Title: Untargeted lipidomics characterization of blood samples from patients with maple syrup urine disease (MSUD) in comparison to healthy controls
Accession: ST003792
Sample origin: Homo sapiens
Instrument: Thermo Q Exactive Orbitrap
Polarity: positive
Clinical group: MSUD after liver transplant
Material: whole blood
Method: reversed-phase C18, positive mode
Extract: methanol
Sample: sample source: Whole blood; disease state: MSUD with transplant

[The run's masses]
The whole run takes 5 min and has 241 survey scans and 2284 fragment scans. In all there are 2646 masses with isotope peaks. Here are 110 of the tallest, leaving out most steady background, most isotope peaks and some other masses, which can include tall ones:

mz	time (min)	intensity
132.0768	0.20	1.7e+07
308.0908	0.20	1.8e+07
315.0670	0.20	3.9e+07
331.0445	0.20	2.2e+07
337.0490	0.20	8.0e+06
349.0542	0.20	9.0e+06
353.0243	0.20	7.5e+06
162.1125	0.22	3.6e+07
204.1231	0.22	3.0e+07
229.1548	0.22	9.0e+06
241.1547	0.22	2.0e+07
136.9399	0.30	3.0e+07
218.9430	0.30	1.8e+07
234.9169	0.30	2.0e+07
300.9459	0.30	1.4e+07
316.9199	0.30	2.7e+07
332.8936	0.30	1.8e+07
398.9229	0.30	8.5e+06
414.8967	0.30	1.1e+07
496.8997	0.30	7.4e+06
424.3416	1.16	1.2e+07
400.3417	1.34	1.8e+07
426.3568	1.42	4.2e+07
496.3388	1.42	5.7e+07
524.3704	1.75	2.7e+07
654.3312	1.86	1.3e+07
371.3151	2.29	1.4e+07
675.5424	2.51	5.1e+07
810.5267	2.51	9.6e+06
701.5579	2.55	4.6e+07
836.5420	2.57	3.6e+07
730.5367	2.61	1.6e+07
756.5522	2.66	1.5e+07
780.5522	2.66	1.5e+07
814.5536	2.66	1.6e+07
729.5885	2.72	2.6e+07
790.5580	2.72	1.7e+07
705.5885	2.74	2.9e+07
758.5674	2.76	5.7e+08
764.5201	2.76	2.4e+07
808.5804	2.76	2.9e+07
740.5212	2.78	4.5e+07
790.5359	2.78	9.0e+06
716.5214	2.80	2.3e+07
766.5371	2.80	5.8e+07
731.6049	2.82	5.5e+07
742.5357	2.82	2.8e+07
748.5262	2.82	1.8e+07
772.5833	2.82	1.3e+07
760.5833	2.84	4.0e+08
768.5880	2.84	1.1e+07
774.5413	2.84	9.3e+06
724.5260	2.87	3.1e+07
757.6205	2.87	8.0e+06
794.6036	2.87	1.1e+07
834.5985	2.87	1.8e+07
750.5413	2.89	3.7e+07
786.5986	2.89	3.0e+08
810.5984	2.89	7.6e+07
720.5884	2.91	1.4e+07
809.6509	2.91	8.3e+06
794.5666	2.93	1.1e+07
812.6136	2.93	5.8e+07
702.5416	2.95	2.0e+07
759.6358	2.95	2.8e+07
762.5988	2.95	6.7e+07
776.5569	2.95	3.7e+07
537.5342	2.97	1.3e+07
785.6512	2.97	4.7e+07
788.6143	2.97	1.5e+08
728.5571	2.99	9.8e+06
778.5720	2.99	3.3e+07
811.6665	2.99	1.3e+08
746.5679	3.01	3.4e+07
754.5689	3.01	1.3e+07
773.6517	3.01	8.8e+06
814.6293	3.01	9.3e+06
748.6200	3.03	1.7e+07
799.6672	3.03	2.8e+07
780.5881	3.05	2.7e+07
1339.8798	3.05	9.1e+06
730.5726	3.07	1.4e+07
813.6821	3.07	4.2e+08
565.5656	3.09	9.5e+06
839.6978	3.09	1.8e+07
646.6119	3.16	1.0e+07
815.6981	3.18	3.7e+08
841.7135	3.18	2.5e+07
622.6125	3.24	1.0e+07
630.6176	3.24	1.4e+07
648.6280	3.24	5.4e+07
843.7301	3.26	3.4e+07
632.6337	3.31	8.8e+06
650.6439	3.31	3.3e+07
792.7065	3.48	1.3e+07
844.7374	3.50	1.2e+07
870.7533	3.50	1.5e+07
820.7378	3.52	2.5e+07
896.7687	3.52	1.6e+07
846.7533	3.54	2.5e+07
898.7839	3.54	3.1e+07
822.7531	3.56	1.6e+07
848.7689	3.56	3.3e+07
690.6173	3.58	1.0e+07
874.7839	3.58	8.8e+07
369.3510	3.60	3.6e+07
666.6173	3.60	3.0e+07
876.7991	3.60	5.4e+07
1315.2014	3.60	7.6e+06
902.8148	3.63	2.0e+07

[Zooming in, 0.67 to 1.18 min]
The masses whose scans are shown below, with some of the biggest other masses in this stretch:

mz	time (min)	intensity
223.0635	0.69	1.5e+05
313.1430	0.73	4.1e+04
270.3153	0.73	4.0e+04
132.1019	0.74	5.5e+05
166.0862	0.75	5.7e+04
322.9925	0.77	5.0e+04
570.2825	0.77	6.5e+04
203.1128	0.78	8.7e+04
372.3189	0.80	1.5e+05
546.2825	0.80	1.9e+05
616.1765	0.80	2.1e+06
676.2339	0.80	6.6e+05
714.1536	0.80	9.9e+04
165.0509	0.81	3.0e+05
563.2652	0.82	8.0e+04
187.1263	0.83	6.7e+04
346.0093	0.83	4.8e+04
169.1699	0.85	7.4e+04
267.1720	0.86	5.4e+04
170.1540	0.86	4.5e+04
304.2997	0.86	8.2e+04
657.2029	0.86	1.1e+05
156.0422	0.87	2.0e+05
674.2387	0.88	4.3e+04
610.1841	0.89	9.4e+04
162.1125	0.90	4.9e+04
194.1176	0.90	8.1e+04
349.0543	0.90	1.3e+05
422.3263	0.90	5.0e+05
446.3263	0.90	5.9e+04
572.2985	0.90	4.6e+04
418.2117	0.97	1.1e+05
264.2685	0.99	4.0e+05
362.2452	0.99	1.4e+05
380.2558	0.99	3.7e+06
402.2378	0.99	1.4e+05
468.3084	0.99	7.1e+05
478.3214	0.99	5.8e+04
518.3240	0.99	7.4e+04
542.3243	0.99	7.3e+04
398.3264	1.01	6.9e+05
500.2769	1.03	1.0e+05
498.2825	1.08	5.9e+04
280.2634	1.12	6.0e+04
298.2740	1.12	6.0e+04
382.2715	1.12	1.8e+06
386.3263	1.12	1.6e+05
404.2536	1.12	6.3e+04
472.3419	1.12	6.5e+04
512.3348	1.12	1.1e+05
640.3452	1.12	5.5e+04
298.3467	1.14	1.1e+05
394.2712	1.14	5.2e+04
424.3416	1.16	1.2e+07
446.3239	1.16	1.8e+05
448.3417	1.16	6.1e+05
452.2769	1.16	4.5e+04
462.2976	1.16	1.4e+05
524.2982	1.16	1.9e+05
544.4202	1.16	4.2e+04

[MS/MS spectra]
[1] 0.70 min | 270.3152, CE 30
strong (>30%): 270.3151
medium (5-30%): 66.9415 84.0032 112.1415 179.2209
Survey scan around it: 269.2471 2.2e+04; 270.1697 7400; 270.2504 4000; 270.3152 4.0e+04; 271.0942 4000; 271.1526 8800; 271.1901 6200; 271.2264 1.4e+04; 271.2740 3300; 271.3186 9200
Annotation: The ion is C18H40N+.

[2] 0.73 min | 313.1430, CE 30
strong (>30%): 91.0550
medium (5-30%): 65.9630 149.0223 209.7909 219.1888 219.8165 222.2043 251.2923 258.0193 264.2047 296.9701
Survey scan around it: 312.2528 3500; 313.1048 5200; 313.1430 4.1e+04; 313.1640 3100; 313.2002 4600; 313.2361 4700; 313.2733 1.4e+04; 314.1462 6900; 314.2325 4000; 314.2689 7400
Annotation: Tentatively Benzyl butyl phthalate, CCCCOC(=O)c1ccccc1C(=O)OCc1ccccc1 or a related isomer (C19H20O4, [M+H]+). Some main peaks are unassigned, so the spectrum may be mixed.

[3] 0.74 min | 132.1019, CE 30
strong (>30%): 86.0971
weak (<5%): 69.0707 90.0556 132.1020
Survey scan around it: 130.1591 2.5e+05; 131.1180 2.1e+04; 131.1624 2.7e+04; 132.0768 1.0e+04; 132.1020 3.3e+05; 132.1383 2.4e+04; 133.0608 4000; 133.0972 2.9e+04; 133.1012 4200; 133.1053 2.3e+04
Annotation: Likely formula C6H13NO2 ([M+H]+, ion C6H14NO2+). Confidence 0.98. Likely class: Carboxylic acids and derivatives.
Chance of each structure for C6H13NO2 [M+H]+: Leucine, CC(C)CC(N)C(=O)O, p=0.27 | Isoleucine, CCC(C)C(N)C(=O)O, p=0.15 | none of these, p=0.58
Fragment ions: 132.1020 precursor | 86.0971 C5H12N+ (CH2O2 lost) | 69.0707 C5H9+ (CH5NO2 lost)

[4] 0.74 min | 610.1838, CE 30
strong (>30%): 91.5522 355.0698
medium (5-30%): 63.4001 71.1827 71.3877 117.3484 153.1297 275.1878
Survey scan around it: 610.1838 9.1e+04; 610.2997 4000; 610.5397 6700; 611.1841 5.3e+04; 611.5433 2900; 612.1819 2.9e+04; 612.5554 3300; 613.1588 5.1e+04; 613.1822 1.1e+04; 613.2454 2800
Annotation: Reads as siloxane background ion. This scan alone may not settle the call. Confidence 0.93.

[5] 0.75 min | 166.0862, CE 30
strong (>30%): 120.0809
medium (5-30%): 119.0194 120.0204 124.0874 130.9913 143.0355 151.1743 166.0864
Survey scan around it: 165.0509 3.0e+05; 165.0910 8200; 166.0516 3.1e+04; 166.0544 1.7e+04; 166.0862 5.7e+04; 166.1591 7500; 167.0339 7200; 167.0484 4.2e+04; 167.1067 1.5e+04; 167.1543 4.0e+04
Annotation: C9H11NO2, seen as [M+H]+; assigned to Phenylalanine, NC(Cc1ccccc1)C(=O)O. Confidence 0.91.
Chance of each structure for C9H11NO2 [M+H]+: Phenylalanine, NC(Cc1ccccc1)C(=O)O, p=0.91 | none of these, p=0.09
Fragment ions: 166.0864 precursor | 120.0809 C8H10N+ phenylalanine immonium

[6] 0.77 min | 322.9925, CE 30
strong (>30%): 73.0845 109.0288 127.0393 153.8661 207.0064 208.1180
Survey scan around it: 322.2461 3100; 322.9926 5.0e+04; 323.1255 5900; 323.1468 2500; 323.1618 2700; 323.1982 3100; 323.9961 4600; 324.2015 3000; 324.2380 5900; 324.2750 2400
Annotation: The ion is C6H13O11P2+. This scan alone may not settle the call. Some main peaks are unassigned, so the spectrum may be mixed.

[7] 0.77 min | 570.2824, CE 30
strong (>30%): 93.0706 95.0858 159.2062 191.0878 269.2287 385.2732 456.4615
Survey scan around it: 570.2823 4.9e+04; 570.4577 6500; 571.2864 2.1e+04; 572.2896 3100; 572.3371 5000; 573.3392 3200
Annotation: Ion formula probably C28H45NO9P+. Confidence 0.59.
Fragment ions: 269.2287 C20H29+ | 95.0858 C7H11+ | 93.0706 C7H9+

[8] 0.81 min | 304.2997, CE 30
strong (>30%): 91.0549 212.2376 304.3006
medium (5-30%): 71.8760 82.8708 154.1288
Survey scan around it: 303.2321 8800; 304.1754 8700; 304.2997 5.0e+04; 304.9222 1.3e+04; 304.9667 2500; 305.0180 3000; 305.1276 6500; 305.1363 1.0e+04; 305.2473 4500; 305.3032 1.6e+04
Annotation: The ion is C21H38N+. Confidence 1.00. Likely class: Benzene and substituted derivatives.
Fragment ions: 304.3006 precursor | 212.2376 C14H30N+ (C7H8 lost) | 91.0549 C7H7+

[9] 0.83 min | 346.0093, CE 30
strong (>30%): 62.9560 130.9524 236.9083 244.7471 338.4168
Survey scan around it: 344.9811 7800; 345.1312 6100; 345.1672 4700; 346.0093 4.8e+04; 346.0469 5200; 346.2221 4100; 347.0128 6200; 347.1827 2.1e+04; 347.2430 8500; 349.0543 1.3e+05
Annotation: Reads as inorganic or metal-containing ion. Confidence 0.65.

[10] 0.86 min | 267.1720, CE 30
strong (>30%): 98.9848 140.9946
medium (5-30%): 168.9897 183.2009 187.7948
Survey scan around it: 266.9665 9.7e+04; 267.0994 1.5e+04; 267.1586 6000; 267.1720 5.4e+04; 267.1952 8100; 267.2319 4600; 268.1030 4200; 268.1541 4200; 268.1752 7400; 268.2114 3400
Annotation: Tentatively Tributyl phosphate, CCCCOP(=O)(OCCCC)OCCCC or a related isomer (C12H27O4P, [M+H]+). Confidence 0.56. Likely class: Organic phosphoric acids and derivatives. The spectrum may be mixed.
Chance of each structure for C12H27O4P [M+H]+: Tributyl phosphate, CCCCOP(=O)(OCCCC)OCCCC, p=0.32 | Triisobutyl phosphate, CC(C)COP(=O)(OCC(C)C)OCC(C)C, p=0.04 | none of these, p=0.64
Fragment ions: 98.9848 H4O4P+

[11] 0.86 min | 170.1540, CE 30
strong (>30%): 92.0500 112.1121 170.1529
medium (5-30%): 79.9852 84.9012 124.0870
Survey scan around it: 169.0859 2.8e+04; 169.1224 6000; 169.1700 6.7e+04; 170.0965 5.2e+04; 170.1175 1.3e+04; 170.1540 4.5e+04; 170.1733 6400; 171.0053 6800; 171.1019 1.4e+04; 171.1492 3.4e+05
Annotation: The ion is C10H20NO+. The spectrum may be mixed.

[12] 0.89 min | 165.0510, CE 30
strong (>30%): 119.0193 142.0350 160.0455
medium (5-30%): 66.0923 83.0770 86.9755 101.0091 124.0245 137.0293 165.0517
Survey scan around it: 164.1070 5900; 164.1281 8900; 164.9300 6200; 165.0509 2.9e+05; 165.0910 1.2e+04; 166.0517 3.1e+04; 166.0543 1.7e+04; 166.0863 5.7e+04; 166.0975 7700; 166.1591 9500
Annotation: Reads as magnesium adduct ion (MgC6H9N2O2+). Confidence 0.94.

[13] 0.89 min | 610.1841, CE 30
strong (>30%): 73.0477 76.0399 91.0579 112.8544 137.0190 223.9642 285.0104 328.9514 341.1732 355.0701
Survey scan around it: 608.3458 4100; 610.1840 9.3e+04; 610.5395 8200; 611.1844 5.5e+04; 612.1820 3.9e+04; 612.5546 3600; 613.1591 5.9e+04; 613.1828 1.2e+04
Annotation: Reads as siloxane background ion. This scan alone may not settle the call. Confidence 0.93.

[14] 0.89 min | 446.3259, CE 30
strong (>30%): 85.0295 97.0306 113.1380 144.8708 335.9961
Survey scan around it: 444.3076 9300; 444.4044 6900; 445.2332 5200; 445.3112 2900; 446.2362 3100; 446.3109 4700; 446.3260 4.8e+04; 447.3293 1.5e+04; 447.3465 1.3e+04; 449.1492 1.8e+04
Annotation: Ion formula probably C27H44NO4+. Some main peaks are unassigned, so the spectrum may be mixed.

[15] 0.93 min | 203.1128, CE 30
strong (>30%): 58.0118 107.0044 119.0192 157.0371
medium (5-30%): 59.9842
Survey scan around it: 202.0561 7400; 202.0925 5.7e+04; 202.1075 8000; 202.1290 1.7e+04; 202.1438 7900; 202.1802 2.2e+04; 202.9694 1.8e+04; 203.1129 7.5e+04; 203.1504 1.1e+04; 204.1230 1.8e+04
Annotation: Reads as magnesium adduct ion (MgC8H19O4+). This scan alone may not settle the call. Confidence 0.78.

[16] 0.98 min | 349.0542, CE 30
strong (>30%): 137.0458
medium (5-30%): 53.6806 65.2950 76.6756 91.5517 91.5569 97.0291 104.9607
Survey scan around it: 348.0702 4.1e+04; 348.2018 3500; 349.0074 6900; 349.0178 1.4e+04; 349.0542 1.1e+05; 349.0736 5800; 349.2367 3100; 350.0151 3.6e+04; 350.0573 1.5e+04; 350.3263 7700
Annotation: [M+H]+ of C10H13N4O8P; best candidate, uncertain: Inosine-5'-monophosphate, O=c1nc[nH]c2c1ncn2C1OC(COP(=O)(O)O)C(O)C1O. Confidence 0.63.
Chance of each structure for C10H13N4O8P [M+H]+: Inosine-5'-monophosphate, O=c1nc[nH]c2c1ncn2C1OC(COP(=O)(O)O)C(O)C1O, p=0.63 | Inosine 2'-phosphate, O=c1nc[nH]c2c1ncn2C1OC(CO)C(O)C1OP(=O)(O)O, p=0.04 | none of these, p=0.33
Fragment ions: 97.0291 C5H5O2+

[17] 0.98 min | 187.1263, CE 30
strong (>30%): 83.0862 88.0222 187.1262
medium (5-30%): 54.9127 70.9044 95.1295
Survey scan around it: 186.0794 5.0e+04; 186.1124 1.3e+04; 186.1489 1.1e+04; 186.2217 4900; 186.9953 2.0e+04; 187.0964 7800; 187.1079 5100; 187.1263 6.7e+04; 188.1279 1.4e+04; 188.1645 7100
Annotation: Likely 3-cyclohexyl-1,1-dimethylthiourea, CN(C)C(=S)NC1CCCCC1 (C9H18N2S, [M+H]+). This scan alone may not settle the call. Confidence 0.73.
Chance of each structure for C9H18N2S [M+H]+: 3-cyclohexyl-1,1-dimethylthiourea, CN(C)C(=S)NC1CCCCC1, p=0.73 | none of these, p=0.27
Fragment ions: 187.1262 precursor | 88.0222 C3H6NS+ (C6H13N lost) | 83.0862 C6H11+ (*C1CCCCC1)

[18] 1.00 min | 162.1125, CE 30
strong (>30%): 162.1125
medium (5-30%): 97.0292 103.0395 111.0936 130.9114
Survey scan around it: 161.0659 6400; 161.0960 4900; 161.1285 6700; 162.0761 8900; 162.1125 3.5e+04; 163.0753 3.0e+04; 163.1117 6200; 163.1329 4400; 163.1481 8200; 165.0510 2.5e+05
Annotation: The ion is C7H16NO3+.

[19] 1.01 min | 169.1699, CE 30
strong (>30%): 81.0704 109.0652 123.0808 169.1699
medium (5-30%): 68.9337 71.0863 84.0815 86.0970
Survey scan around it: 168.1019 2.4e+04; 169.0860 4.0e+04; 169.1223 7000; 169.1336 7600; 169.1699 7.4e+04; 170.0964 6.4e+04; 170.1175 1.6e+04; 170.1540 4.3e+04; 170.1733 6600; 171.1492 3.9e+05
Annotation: The ion is C10H21N2+. This scan alone may not settle the call. The spectrum may be mixed.

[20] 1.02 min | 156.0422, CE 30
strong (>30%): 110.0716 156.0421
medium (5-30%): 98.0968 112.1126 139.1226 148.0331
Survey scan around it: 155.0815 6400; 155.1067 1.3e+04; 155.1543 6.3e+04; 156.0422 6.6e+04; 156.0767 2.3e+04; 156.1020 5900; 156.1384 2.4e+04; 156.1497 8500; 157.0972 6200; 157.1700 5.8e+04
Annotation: No formula scored well. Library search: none. The spectrum may be mixed.

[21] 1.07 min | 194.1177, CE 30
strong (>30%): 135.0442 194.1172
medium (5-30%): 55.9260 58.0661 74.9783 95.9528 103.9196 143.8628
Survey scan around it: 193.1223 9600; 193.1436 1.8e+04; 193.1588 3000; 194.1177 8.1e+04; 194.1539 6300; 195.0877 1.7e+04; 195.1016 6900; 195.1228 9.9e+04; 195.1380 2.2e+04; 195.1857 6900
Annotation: Neutral losses: C3H9N to 135.0442. No formula scored well. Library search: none.

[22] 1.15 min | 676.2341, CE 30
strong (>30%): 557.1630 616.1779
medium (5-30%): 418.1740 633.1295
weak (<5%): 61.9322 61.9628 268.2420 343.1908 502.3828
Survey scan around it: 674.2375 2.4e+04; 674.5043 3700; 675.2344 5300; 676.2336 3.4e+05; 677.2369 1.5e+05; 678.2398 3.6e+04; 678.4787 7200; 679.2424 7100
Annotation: Candidate ion formulas, none certain: C43H34NO7+, score 0.21; C31H38N3O14+, score 0.15. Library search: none.

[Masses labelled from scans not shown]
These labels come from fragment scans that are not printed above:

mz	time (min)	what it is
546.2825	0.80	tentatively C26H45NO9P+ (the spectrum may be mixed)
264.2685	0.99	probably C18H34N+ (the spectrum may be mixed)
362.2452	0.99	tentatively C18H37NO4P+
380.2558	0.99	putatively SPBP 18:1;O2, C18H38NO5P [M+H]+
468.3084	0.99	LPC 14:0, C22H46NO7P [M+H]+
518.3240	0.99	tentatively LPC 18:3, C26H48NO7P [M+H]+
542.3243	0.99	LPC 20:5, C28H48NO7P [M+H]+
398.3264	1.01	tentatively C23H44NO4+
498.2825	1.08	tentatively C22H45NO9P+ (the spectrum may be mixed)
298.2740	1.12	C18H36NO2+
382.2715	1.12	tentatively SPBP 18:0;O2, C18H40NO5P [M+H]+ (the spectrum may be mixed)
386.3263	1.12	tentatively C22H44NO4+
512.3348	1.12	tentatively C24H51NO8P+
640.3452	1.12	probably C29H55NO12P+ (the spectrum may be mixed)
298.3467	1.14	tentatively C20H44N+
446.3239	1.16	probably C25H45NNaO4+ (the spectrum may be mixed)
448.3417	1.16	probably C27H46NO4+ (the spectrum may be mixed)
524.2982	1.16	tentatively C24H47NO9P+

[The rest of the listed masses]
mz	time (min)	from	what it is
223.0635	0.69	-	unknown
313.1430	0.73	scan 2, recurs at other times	tentatively Benzyl butyl phthalate or an isomer, C19H20O4 [M+H]+ (the spectrum may be mixed), usually a lab contaminant (perhaps background, or a peak's tail)
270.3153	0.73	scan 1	probably C18H40N+
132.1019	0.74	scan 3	probably C6H13NO2 [M+H]+
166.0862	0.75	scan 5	Phenylalanine, C9H11NO2 [M+H]+
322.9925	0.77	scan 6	probably C6H13O11P2+ (the spectrum may be mixed)
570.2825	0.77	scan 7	tentatively C28H45NO9P+
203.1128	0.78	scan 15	probably a magnesium adduct ion
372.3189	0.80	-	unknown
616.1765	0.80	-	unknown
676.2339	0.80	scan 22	unknown
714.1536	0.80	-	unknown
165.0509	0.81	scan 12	probably a magnesium adduct ion
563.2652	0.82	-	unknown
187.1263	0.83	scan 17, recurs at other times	likely 3-cyclohexyl-1,1-dimethylthiourea, C9H18N2S [M+H]+ (perhaps background, or a peak's tail)
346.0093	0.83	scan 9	probably an inorganic or metal-containing ion
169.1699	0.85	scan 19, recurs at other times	probably C10H21N2+ (the spectrum may be mixed) (perhaps background, or a peak's tail)
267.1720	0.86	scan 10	tentatively Tributyl phosphate or an isomer, C12H27O4P [M+H]+ (the spectrum may be mixed), usually a lab contaminant
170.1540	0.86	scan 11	probably C10H20NO+ (the spectrum may be mixed)
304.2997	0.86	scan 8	C21H38N+
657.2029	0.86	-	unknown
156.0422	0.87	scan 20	unknown
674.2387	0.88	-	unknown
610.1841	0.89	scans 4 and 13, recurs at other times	probably a siloxane background ion (perhaps background, or a peak's tail)
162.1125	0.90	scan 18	probably C7H16NO3+
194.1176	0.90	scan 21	unknown
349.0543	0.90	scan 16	tentatively Inosine-5'-monophosphate, C10H13N4O8P [M+H]+
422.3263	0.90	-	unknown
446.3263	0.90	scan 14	tentatively C27H44NO4+ (the spectrum may be mixed)
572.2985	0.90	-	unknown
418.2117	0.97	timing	probably [M+K]+ of the molecule that gives 380.2558 (putatively SPBP 18:1;O2)
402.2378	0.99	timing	probably [M+Na]+ of the molecule that gives 380.2558 (putatively SPBP 18:1;O2)
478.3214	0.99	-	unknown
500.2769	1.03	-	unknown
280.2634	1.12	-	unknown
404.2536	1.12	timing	probably [M+Na]+ of the molecule that gives 382.2715 (tentatively SPBP 18:0;O2)
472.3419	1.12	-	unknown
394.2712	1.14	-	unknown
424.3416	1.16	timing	probably [M+H]+ of the molecule that gives 446.3239 (C25H45NO4)
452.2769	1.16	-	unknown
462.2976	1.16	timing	probably [M+K]+ of the molecule that gives 446.3239 (C25H45NO4)
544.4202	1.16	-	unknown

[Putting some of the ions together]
- At 0.99 min, 3 masses probably come from one molecule, putatively SPBP 18:1;O2 (C18H38NO5P): 380.2558 [M+H]+, 402.2378 [M+Na]+ and 418.2117 [M+K]+.
- At 1.12 min, 2 masses probably come from one molecule, tentatively SPBP 18:0;O2 (C18H40NO5P): 382.2715 [M+H]+ and 404.2536 [M+Na]+.
- At 1.16 min, 3 masses probably come from one molecule, C25H45NO4: 446.3239 [M+Na]+, 424.3416 [M+H]+ and 462.2976 [M+K]+.